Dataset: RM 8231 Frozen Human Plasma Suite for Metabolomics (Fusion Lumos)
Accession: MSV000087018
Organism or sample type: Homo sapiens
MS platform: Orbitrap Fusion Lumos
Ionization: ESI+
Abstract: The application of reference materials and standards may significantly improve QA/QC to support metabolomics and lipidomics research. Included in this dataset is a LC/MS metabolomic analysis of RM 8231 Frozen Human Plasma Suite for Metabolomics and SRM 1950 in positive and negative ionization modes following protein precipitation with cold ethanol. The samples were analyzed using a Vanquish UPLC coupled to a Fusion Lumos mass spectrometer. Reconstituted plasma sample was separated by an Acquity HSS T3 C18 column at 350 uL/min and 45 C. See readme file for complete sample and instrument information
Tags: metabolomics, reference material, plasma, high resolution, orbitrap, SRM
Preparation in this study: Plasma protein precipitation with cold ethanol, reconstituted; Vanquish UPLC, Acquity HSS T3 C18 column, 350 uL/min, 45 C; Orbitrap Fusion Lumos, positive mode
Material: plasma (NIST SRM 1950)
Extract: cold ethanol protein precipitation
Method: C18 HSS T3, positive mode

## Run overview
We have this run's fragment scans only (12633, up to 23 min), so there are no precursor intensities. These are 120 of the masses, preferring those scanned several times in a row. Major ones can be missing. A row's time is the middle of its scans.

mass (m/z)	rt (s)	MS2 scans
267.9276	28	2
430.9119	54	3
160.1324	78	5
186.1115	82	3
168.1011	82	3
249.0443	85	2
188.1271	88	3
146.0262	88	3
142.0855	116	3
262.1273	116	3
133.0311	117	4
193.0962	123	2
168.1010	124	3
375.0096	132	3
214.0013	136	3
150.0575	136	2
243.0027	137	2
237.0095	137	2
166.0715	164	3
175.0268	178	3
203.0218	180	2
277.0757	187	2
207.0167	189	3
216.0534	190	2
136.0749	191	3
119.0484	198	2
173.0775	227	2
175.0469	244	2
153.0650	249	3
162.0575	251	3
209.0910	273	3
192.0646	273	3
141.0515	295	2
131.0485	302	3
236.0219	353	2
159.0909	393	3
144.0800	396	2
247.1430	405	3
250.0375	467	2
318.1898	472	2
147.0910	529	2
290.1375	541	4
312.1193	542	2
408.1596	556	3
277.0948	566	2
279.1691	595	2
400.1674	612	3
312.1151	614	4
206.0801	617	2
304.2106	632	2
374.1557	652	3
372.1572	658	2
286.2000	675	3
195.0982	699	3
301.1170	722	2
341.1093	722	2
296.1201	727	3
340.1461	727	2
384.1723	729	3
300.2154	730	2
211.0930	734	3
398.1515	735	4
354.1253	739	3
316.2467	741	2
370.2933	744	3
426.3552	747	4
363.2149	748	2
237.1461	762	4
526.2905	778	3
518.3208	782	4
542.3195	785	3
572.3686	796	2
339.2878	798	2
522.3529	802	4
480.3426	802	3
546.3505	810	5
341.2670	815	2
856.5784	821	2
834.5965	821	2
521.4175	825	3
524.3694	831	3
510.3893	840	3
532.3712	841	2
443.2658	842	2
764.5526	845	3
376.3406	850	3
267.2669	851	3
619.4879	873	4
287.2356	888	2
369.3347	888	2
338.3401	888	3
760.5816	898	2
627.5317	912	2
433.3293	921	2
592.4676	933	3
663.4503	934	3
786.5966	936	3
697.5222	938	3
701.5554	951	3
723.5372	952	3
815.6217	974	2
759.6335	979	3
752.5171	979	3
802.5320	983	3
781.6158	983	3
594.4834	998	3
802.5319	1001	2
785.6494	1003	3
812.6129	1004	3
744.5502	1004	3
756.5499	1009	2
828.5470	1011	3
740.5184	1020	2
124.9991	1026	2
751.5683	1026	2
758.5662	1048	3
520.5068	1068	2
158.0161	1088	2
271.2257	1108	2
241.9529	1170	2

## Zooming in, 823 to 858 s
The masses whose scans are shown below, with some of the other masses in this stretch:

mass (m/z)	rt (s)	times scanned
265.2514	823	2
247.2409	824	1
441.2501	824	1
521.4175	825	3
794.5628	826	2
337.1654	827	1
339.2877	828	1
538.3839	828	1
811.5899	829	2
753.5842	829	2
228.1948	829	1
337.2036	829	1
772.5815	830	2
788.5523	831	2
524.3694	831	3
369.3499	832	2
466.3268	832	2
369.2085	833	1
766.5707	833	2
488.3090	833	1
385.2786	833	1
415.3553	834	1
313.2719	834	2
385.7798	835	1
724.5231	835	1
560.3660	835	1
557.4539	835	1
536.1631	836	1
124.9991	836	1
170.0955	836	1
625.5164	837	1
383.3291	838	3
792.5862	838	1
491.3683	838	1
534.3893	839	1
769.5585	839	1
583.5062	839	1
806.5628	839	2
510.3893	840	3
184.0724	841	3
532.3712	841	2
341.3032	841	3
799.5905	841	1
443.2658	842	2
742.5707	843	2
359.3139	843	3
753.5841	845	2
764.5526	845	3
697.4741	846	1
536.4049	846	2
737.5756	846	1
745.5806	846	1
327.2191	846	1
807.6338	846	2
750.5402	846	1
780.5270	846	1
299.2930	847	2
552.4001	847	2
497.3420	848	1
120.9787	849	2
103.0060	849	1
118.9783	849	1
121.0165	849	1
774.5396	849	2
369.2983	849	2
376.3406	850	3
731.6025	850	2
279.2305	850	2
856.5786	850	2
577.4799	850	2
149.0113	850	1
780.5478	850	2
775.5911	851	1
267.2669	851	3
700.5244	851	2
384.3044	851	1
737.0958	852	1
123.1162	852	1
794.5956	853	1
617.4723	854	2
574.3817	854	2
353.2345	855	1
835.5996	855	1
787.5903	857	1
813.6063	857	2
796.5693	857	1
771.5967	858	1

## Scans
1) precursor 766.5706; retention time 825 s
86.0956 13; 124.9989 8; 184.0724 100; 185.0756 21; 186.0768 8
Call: [M+H]+ of PC O-36:5, C44H80NO7P (rule-based lipid annotation).
Fragment ions:
- 86.0956 C5H12N+
- 124.9989 C2H6O4P+
- 184.0724 C5H15NO4P+

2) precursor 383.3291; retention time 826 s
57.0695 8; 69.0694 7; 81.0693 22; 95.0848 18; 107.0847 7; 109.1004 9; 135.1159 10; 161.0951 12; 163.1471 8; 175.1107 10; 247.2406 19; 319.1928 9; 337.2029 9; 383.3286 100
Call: Ion C27H43O+, likely [M+H]+ of C27H42O; structure open. Likely class: Steroids and steroid derivatives.
Ranked candidates for C27H42O [M+H]+:
- 3,5-cholestadien-7-one, CC(C)CCCC(C)C1CCC2C3C(=O)C=C4C=CCCC4(C)C3CCC12C: 0.20
- CC(C)CCCC(C)C1CCC2C3=CC=C4CC(=O)CCC4(C)C3CCC21C: 0.18
- none of these: 0.62
Fragment ions:
- 57.0695 C4H9+
- 69.0694 C5H9+
- 81.0693 C6H9+
- 95.0848 C7H11+
- 107.0847 C8H11+
- 109.1004 C8H13+
- 135.1159 C10H15+
- 161.0951 C11H13O+
- 163.1471 C12H19+
- 175.1107 C12H15O+
- 247.2406 C18H31+
- 383.3286 C27H43O+ precursor

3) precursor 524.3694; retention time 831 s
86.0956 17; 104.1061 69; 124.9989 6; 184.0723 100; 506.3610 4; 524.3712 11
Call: Fragments are those of a lysophosphatidylcholine. Mass fits LPC 18:0, C26H54NO7P, as [M+H]+.
Fragment ions:
- 86.0956 C5H12N+
- 104.1061 C5H14NO+
- 124.9989 C2H6O4P+
- 184.0723 C5H15NO4P+
- 524.3712 C26H55NO7P+ precursor

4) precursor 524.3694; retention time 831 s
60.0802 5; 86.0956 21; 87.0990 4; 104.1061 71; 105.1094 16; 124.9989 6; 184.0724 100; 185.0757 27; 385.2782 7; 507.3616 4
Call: LPC 18:0, C26H54NO7P, [M+H]+; lysophosphatidylcholine by its class-specific fragments.
Fragment ions:
- 60.0802 C3H10N+
- 86.0956 C5H12N+
- 104.1061 C5H14NO+
- 124.9989 C2H6O4P+
- 184.0724 C5H15NO4P+

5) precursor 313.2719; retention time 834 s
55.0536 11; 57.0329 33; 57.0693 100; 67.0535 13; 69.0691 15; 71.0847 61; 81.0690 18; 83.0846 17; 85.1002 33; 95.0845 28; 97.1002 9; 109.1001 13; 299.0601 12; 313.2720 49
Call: Ion formula C19H37O3+; adduct and structure open.
Fragment ions:
- 55.0536 C4H7+
- 57.0329 C3H5O+
- 57.0693 C4H9+
- 67.0535 C5H7+
- 69.0691 C5H9+
- 71.0847 C5H11+
- 81.0690 C6H9+
- 83.0846 C6H11+
- 85.1002 C6H13+
- 95.0845 C7H11+
- 97.1002 C7H13+
- 109.1001 C8H13+
- 313.2720 C19H37O3+ precursor

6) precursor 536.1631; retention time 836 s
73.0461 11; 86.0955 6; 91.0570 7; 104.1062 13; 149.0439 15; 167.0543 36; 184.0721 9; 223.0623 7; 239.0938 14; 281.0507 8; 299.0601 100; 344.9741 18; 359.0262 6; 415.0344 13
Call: Reads as siloxane background ion.

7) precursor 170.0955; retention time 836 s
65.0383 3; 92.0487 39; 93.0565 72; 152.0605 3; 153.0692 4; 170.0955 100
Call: Ion formula C12H12N+; adduct and structure open.
Fragment ions:
- 65.0383 C5H5+
- 92.0487 C6H6N+ loss of C6H6
- 93.0565 C6H7N+•
- 153.0692 C12H9+ loss of NH3
- 170.0955 C12H12N+ precursor

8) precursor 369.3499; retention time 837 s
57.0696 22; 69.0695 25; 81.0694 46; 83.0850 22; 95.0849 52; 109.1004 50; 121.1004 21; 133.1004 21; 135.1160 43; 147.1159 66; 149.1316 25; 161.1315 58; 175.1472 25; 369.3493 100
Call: Ion formula C27H45+; adduct and structure open.
Fragment ions:
- 57.0696 C4H9+
- 69.0695 C5H9+
- 81.0694 C6H9+
- 83.0850 C6H11+
- 95.0849 C7H11+
- 109.1004 C8H13+
- 121.1004 C9H13+
- 133.1004 C10H13+
- 135.1160 C10H15+
- 147.1159 C11H15+
- 149.1316 C11H17+
- 161.1315 C12H17+
- 175.1472 C13H19+
- 369.3493 C27H45+ precursor

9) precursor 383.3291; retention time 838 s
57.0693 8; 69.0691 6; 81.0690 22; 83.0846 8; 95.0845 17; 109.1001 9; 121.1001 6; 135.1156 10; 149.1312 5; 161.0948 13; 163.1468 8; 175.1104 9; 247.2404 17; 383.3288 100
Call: Ion C27H43O+, likely [M+H]+ of C27H42O; structure open. Likely class: Steroids and steroid derivatives.
Ranked candidates for C27H42O [M+H]+:
- 3,5-cholestadien-7-one, CC(C)CCCC(C)C1CCC2C3C(=O)C=C4C=CCCC4(C)C3CCC12C: 0.20
- CC(C)CCCC(C)C1CCC2C3=CC=C4CC(=O)CCC4(C)C3CCC21C: 0.18
- none of these: 0.62
Fragment ions:
- 57.0693 C4H9+
- 69.0691 C5H9+
- 81.0690 C6H9+
- 83.0846 C6H11+
- 95.0845 C7H11+
- 109.1001 C8H13+
- 121.1001 C9H13+
- 135.1156 C10H15+
- 149.1312 C11H17+
- 161.0948 C11H13O+
- 163.1468 C12H19+
- 175.1104 C12H15O+
- 247.2404 C18H31+
- 383.3288 C27H43O+ precursor

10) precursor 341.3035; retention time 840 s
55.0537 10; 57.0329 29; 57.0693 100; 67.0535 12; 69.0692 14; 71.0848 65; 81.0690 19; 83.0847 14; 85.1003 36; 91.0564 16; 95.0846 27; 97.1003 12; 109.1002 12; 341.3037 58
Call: Ion formula C21H41O3+; adduct and structure open. Likely class: Glycerolipids. May be an in-source fragment.
Fragment ions:
- 55.0537 C4H7+
- 57.0329 C3H5O+
- 57.0693 C4H9+
- 67.0535 C5H7+
- 69.0692 C5H9+
- 71.0848 C5H11+
- 81.0690 C6H9+
- 83.0847 C6H11+
- 85.1003 C6H13+
- 95.0846 C7H11+
- 97.1003 C7H13+
- 109.1002 C8H13+
- 341.3037 C21H41O3+ precursor

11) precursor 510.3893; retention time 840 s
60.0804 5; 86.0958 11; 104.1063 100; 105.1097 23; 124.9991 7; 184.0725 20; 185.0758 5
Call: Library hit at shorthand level: LPC O-18:0 | C26H56NO6P | [M+H]+. Compound class: ether lysophosphatidylcholine.
Fragment ions:
- 60.0804 C3H10N+
- 86.0958 C5H12N+
- 104.1063 C5H14NO+
- 124.9991 C2H6O4P+
- 184.0725 C5H15NO4P+

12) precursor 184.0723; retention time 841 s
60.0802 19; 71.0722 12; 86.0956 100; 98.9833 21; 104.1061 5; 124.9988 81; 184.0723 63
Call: Ion formula C5H15NO4P+; adduct and structure open. May be an in-source fragment.
Fragment ions:
- 60.0802 C3H10N+
- 86.0956 C5H12N+ loss of H3PO4
- 98.9833 H4O4P+ loss of C5H11N
- 104.1061 C5H14NO+ loss of HPO3
- 124.9988 C2H6O4P+ loss of C3H9N
- 184.0723 C5H15NO4P+ precursor

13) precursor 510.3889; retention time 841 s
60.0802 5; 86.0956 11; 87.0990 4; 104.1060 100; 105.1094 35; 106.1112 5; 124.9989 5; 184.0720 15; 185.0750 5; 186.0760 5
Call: LPC O-18:0, C26H56NO6P, [M+H]+ (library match).
Fragment ions:
- 60.0802 C3H10N+
- 86.0956 C5H12N+
- 104.1060 C5H14NO+
- 124.9989 C2H6O4P+
- 184.0720 C5H15NO4P+

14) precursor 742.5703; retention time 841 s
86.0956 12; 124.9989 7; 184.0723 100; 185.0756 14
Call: [M+H]+ of PC O-34:3, C42H80NO7P (rule-based lipid annotation). Only the total of carbons and double bonds is known.
Fragment ions:
- 86.0956 C5H12N+
- 124.9989 C2H6O4P+
- 184.0723 C5H15NO4P+

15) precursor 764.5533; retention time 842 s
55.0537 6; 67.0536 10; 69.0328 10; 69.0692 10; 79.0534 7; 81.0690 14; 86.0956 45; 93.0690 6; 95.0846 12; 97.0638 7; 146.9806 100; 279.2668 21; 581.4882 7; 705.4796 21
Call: Comes out with scan 14, and the two masses fit one molecule, C42H80NO7P, as [M+H]+ there and [M+Na]+ here. That would make the ion C42H80NNaO7P+.
Fragment ions:
- 55.0537 C4H7+
- 67.0536 C5H7+
- 69.0328 C4H5O+
- 69.0692 C5H9+
- 79.0534 C6H7+
- 81.0690 C6H9+
- 86.0956 C5H12N+
- 93.0690 C7H9+
- 95.0846 C7H11+
- 97.0638 C6H9O+
- 146.9806 C2H5NaO4P+
- 279.2668 C19H35O+
- 705.4796 C39H71NaO7P+ loss of C3H9N

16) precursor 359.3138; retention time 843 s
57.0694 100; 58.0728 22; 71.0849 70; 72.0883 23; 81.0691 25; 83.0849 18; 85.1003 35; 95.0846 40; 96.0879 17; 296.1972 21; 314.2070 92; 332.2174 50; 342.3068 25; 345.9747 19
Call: Ion C21H43O4+, likely [M+H]+ of C21H42O4; structure open.
Fragment ions:
- 57.0694 C4H9+
- 71.0849 C5H11+
- 81.0691 C6H9+
- 83.0849 C6H11+
- 85.1003 C6H13+
- 95.0846 C7H11+

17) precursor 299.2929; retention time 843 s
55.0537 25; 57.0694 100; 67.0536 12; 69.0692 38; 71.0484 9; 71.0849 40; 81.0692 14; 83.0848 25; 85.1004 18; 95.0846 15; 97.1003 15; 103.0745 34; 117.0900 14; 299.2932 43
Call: Ion formula C19H39O2+; adduct and structure open. Likely class: Fatty Acyls.
Fragment ions:
- 55.0537 C4H7+
- 57.0694 C4H9+
- 67.0536 C5H7+
- 69.0692 C5H9+
- 71.0484 C4H7O+
- 71.0849 C5H11+
- 81.0692 C6H9+
- 83.0848 C6H11+
- 85.1004 C6H13+
- 95.0846 C7H11+
- 97.1003 C7H13+
- 103.0745 C5H11O2+
- 117.0900 C6H13O2+
- 299.2932 C19H39O2+ precursor

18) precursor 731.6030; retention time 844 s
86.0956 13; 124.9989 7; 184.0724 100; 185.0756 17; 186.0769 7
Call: Level 3: SM 36:1;O2 | C41H83N2O6P | [M+H]+.
Fragment ions:
- 86.0956 C5H12N+
- 124.9989 C2H6O4P+
- 184.0724 C5H15NO4P+

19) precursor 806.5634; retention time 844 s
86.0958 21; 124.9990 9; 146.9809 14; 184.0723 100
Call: [M+H]+ of PC 38:6, C46H80NO8P.
Fragment ions:
- 86.0958 C5H12N+
- 124.9990 C2H6O4P+
- 184.0723 C5H15NO4P+

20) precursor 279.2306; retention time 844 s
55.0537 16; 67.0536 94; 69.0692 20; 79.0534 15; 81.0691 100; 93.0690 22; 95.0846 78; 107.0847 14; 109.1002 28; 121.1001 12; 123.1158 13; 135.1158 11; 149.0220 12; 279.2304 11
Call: Ion formula C18H31O2+; adduct and structure open. Likely class: Fatty Acyls.
Fragment ions:
- 55.0537 C4H7+
- 67.0536 C5H7+
- 69.0692 C5H9+
- 79.0534 C6H7+
- 81.0691 C6H9+
- 93.0690 C7H9+
- 95.0846 C7H11+
- 107.0847 C8H11+
- 109.1002 C8H13+
- 121.1001 C9H13+
- 123.1158 C9H15+
- 135.1158 C10H15+
- 279.2304 C18H31O2+ precursor

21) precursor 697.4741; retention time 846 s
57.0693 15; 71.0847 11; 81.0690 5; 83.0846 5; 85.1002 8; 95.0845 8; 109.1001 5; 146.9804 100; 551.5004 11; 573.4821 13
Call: Tentative composition C37H71NaO8P+.
Ranked candidates for C37H71O8P [M+Na]+:
- CCCCCCCCCCCCCCCC(=O)OCC(COP1(=O)OCCO1)OC(=O)CCCCCCCCCCCCCCC: 0.49
- none of these: 0.51
Fragment ions:
- 57.0693 C4H9+
- 71.0847 C5H11+
- 81.0690 C6H9+
- 83.0846 C6H11+
- 85.1002 C6H13+
- 95.0845 C7H11+
- 109.1001 C8H13+
- 146.9804 C2H5NaO4P+
- 551.5004 C35H67O4+
- 573.4821 C35H66NaO4+

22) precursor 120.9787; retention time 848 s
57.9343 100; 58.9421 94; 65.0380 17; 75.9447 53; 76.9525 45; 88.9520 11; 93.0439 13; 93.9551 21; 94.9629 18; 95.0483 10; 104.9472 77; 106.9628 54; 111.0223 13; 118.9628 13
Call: Reads as inorganic or metal-containing ion.

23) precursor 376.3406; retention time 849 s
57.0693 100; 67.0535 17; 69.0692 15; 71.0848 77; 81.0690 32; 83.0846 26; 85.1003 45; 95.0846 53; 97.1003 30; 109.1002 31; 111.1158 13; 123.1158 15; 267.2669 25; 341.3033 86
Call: Tentatively the lipid MG 18:0 (C21H42O4, [M+NH4]+).
Fragment ions:
- 57.0693 C4H9+
- 67.0535 C5H7+
- 69.0692 C5H9+
- 71.0848 C5H11+
- 81.0690 C6H9+
- 83.0846 C6H11+
- 85.1003 C6H13+
- 95.0846 C7H11+
- 97.1003 C7H13+
- 109.1002 C8H13+
- 111.1158 C8H15+
- 123.1158 C9H15+
- 267.2669 C18H35O+
- 341.3033 C21H41O3+ loss of H2O + NH3

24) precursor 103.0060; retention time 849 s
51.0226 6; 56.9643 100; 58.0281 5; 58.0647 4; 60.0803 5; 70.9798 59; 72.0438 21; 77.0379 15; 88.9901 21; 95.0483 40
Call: Reads as calcium adduct ion (CaC2H7O2+).

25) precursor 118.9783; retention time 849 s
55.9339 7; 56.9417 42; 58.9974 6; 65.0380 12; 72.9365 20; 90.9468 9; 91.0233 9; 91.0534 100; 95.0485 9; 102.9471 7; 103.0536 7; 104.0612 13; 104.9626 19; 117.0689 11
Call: Reads as iron adduct ion (FeC2H7O2+).

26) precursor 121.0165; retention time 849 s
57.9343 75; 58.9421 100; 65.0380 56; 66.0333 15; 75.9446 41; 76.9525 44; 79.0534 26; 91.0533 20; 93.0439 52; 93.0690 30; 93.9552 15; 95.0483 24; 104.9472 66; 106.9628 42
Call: Reads as inorganic or metal-containing ion.

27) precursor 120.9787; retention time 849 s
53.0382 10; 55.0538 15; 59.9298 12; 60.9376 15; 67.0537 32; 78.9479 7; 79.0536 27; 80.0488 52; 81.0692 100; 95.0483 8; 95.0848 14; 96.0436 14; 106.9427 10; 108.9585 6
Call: Reads as inorganic or metal-containing ion. This scan alone may not settle the call.

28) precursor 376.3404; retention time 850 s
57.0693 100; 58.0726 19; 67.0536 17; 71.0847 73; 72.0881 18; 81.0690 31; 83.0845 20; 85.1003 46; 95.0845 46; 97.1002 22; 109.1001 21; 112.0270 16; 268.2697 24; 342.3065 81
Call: [M+NH4]+ of MG 18:0, C21H42O4.
Fragment ions:
- 57.0693 C4H9+
- 67.0536 C5H7+
- 71.0847 C5H11+
- 81.0690 C6H9+
- 83.0845 C6H11+
- 85.1003 C6H13+
- 95.0845 C7H11+
- 97.1002 C7H13+
- 109.1001 C8H13+

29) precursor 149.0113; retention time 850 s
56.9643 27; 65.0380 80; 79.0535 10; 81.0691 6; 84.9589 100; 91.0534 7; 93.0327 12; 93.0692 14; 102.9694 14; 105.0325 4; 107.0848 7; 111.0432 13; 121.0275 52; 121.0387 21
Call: Reads as calcium adduct ion (CaC3H9O4+). This scan alone may not settle the call.

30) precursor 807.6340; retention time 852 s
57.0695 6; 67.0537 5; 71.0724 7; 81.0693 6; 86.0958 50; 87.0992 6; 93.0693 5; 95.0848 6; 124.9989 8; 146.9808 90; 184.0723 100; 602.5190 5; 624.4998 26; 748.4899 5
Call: Tentative composition C45H89N2NaO6P+. This scan alone may not settle the call.
Fragment ions:
- 57.0695 C4H9+
- 67.0537 C5H7+
- 81.0693 C6H9+
- 86.0958 C5H12N+
- 93.0693 C7H9+
- 95.0848 C7H11+
- 146.9808 C2H5NaO4P+

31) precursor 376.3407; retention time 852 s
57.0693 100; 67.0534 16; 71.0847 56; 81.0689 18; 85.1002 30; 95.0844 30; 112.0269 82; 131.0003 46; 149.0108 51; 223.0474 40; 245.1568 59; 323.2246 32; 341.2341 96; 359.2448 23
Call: Tentatively the lipid MG 18:0 (C21H42O4, [M+NH4]+). Much of the strong signal is not assigned to this ion.

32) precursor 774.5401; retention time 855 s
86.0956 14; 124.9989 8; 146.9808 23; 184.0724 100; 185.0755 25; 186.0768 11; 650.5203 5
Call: Ion C45H77NO7P+, likely [M+H]+ of C45H76NO7P; structure open. Likely class: Glycerophospholipids. This scan alone may not settle the call.
Fragment ions:
- 86.0956 C5H12N+
- 124.9989 C2H6O4P+
- 184.0724 C5H15NO4P+
- 650.5203 C39H73NO4P+

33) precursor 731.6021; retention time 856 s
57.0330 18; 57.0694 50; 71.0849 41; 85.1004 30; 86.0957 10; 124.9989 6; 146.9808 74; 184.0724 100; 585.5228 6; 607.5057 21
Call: Ion formula C41H84N2O6P+; adduct and structure open. Likely class: Sphingolipids.
Fragment ions:
- 57.0330 C3H5O+
- 57.0694 C4H9+
- 71.0849 C5H11+
- 85.1004 C6H13+
- 86.0957 C5H12N+
- 124.9989 C2H6O4P+
- 184.0724 C5H15NO4P+

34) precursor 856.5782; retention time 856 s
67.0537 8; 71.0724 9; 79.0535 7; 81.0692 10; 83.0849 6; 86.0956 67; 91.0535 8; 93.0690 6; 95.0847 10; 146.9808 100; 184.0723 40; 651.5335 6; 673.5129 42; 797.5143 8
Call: Ion C48H84NNaO8P+, likely [M+Na]+ of C48H84NO8P; structure open. Likely class: Glycerophospholipids.
Fragment ions:
- 67.0537 C5H7+
- 79.0535 C6H7+
- 81.0692 C6H9+
- 83.0849 C6H11+
- 86.0956 C5H12N+
- 91.0535 C7H7+
- 93.0690 C7H9+
- 95.0847 C7H11+
- 146.9808 C2H5NaO4P+

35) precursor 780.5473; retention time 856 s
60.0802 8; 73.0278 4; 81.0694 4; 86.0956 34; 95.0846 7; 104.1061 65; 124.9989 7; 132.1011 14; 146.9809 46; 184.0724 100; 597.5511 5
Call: Tentatively the lipid PC 36:5 (C44H78NO8P, [M+H]+).
Fragment ions:
- 60.0802 C3H10N+
- 73.0278 C3H5O2+
- 81.0694 C6H9+
- 86.0956 C5H12N+
- 95.0846 C7H11+
- 104.1061 C5H14NO+
- 124.9989 C2H6O4P+
- 132.1011 C6H14NO2+
- 184.0724 C5H15NO4P+

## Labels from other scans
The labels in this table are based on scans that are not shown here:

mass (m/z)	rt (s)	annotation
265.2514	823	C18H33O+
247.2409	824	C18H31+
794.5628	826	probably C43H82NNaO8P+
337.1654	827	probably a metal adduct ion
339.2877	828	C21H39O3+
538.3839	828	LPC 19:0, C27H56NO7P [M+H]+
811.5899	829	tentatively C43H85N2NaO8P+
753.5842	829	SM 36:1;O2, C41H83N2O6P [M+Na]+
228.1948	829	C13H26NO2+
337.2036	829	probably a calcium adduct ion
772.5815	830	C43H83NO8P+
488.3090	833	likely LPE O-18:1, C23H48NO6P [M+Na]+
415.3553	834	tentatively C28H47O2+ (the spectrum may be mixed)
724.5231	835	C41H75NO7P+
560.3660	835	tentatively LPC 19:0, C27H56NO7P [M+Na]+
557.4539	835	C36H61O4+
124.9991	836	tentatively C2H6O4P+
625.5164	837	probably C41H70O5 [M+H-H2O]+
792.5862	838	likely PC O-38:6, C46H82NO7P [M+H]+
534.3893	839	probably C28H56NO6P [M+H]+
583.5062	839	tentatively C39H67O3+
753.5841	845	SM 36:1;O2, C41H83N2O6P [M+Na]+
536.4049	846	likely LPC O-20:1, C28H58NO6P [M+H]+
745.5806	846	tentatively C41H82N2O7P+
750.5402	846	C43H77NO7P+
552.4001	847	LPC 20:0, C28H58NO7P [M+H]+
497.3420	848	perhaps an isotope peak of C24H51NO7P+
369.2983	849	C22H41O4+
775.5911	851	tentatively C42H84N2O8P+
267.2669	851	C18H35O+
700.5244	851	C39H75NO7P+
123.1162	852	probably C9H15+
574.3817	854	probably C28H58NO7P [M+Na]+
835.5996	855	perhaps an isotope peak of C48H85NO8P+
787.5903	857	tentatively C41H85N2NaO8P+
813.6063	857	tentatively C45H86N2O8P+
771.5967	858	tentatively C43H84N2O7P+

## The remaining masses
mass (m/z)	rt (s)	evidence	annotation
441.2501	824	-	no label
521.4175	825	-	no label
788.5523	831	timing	probably [M+Na]+ of the molecule that gives 766.5707 (PC O-36:5)
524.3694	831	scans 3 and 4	LPC 18:0, C26H54NO7P [M+H]+
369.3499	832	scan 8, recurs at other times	C27H45+ (perhaps background, or a peak's tail)
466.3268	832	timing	probably [M+H]+ of the molecule that gives 488.3090 (likely LPE O-18:1)
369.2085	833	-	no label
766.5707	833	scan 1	PC O-36:5, C44H80NO7P [M+H]+
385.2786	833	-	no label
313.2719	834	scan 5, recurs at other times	C19H37O3+ (perhaps background, or a peak's tail)
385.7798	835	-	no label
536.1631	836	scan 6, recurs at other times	probably a siloxane background ion (perhaps background, or a peak's tail)
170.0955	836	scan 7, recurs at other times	C12H12N+ (perhaps background, or a peak's tail)
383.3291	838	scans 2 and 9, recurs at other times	probably C27H42O [M+H]+ (perhaps background, or a peak's tail)
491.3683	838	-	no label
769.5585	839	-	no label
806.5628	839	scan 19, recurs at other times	PC 38:6, C46H80NO8P [M+H]+ (perhaps background, or a peak's tail)
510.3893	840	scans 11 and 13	putatively LPC O-18:0, C26H56NO6P [M+H]+
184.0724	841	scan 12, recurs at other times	C5H15NO4P+ (perhaps background, or a peak's tail)
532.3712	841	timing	probably [M+Na]+ of the molecule that gives 510.3893 (putatively LPC O-18:0)
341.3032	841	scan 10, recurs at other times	C21H41O3+ (perhaps background, or a peak's tail)
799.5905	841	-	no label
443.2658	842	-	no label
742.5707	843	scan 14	PC O-34:3, C42H80NO7P [M+H]+
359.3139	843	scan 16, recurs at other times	probably C21H42O4 [M+H]+ (perhaps background, or a peak's tail)
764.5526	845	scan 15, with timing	probably [M+Na]+ of the molecule that gives 742.5707 (PC O-34:3)
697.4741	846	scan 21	tentatively C37H71NaO8P+
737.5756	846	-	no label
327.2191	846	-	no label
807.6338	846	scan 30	tentatively C45H89N2NaO6P+
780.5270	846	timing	probably [M+K]+ of the molecule that gives 742.5707 (PC O-34:3)
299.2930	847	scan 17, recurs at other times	C19H39O2+ (perhaps background, or a peak's tail)
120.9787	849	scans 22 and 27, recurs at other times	probably an inorganic or metal-containing ion (perhaps background, or a peak's tail)
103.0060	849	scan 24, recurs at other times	probably a calcium adduct ion (perhaps background, or a peak's tail)
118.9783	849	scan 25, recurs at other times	probably an iron adduct ion (perhaps background, or a peak's tail)
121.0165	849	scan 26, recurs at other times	probably an inorganic or metal-containing ion (perhaps background, or a peak's tail)
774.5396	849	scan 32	probably C45H76NO7P [M+H]+
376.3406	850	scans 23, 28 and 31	MG 18:0, C21H42O4 [M+NH4]+
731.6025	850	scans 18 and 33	SM 36:1;O2, C41H83N2O6P [M+H]+
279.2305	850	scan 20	C18H31O2+
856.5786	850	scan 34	probably C48H84NO8P [M+Na]+
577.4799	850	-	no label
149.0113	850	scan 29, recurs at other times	probably a calcium adduct ion (perhaps background, or a peak's tail)
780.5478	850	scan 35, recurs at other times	tentatively PC 36:5, C44H78NO8P [M+H]+ (perhaps background, or a peak's tail)
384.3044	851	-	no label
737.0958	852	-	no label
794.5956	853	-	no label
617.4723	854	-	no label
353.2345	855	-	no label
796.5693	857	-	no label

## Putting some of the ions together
- At 833 s, 2 masses probably come from one molecule, PC O-36:5 (C44H80NO7P): 766.5707 [M+H]+ and 788.5523 [M+Na]+.
- At 833 s, 2 masses probably come from one molecule, likely LPE O-18:1 (C23H48NO6P): 488.3090 [M+Na]+ and 466.3268 [M+H]+.
- At 840 s, 2 masses probably come from one molecule, putatively LPC O-18:0 (C26H56NO6P): 510.3893 [M+H]+ and 532.3712 [M+Na]+.
- At 843 s, 3 masses probably come from one molecule, PC O-34:3 (C42H80NO7P): 742.5707 [M+H]+, 764.5526 [M+Na]+ and 780.5270 [M+K]+.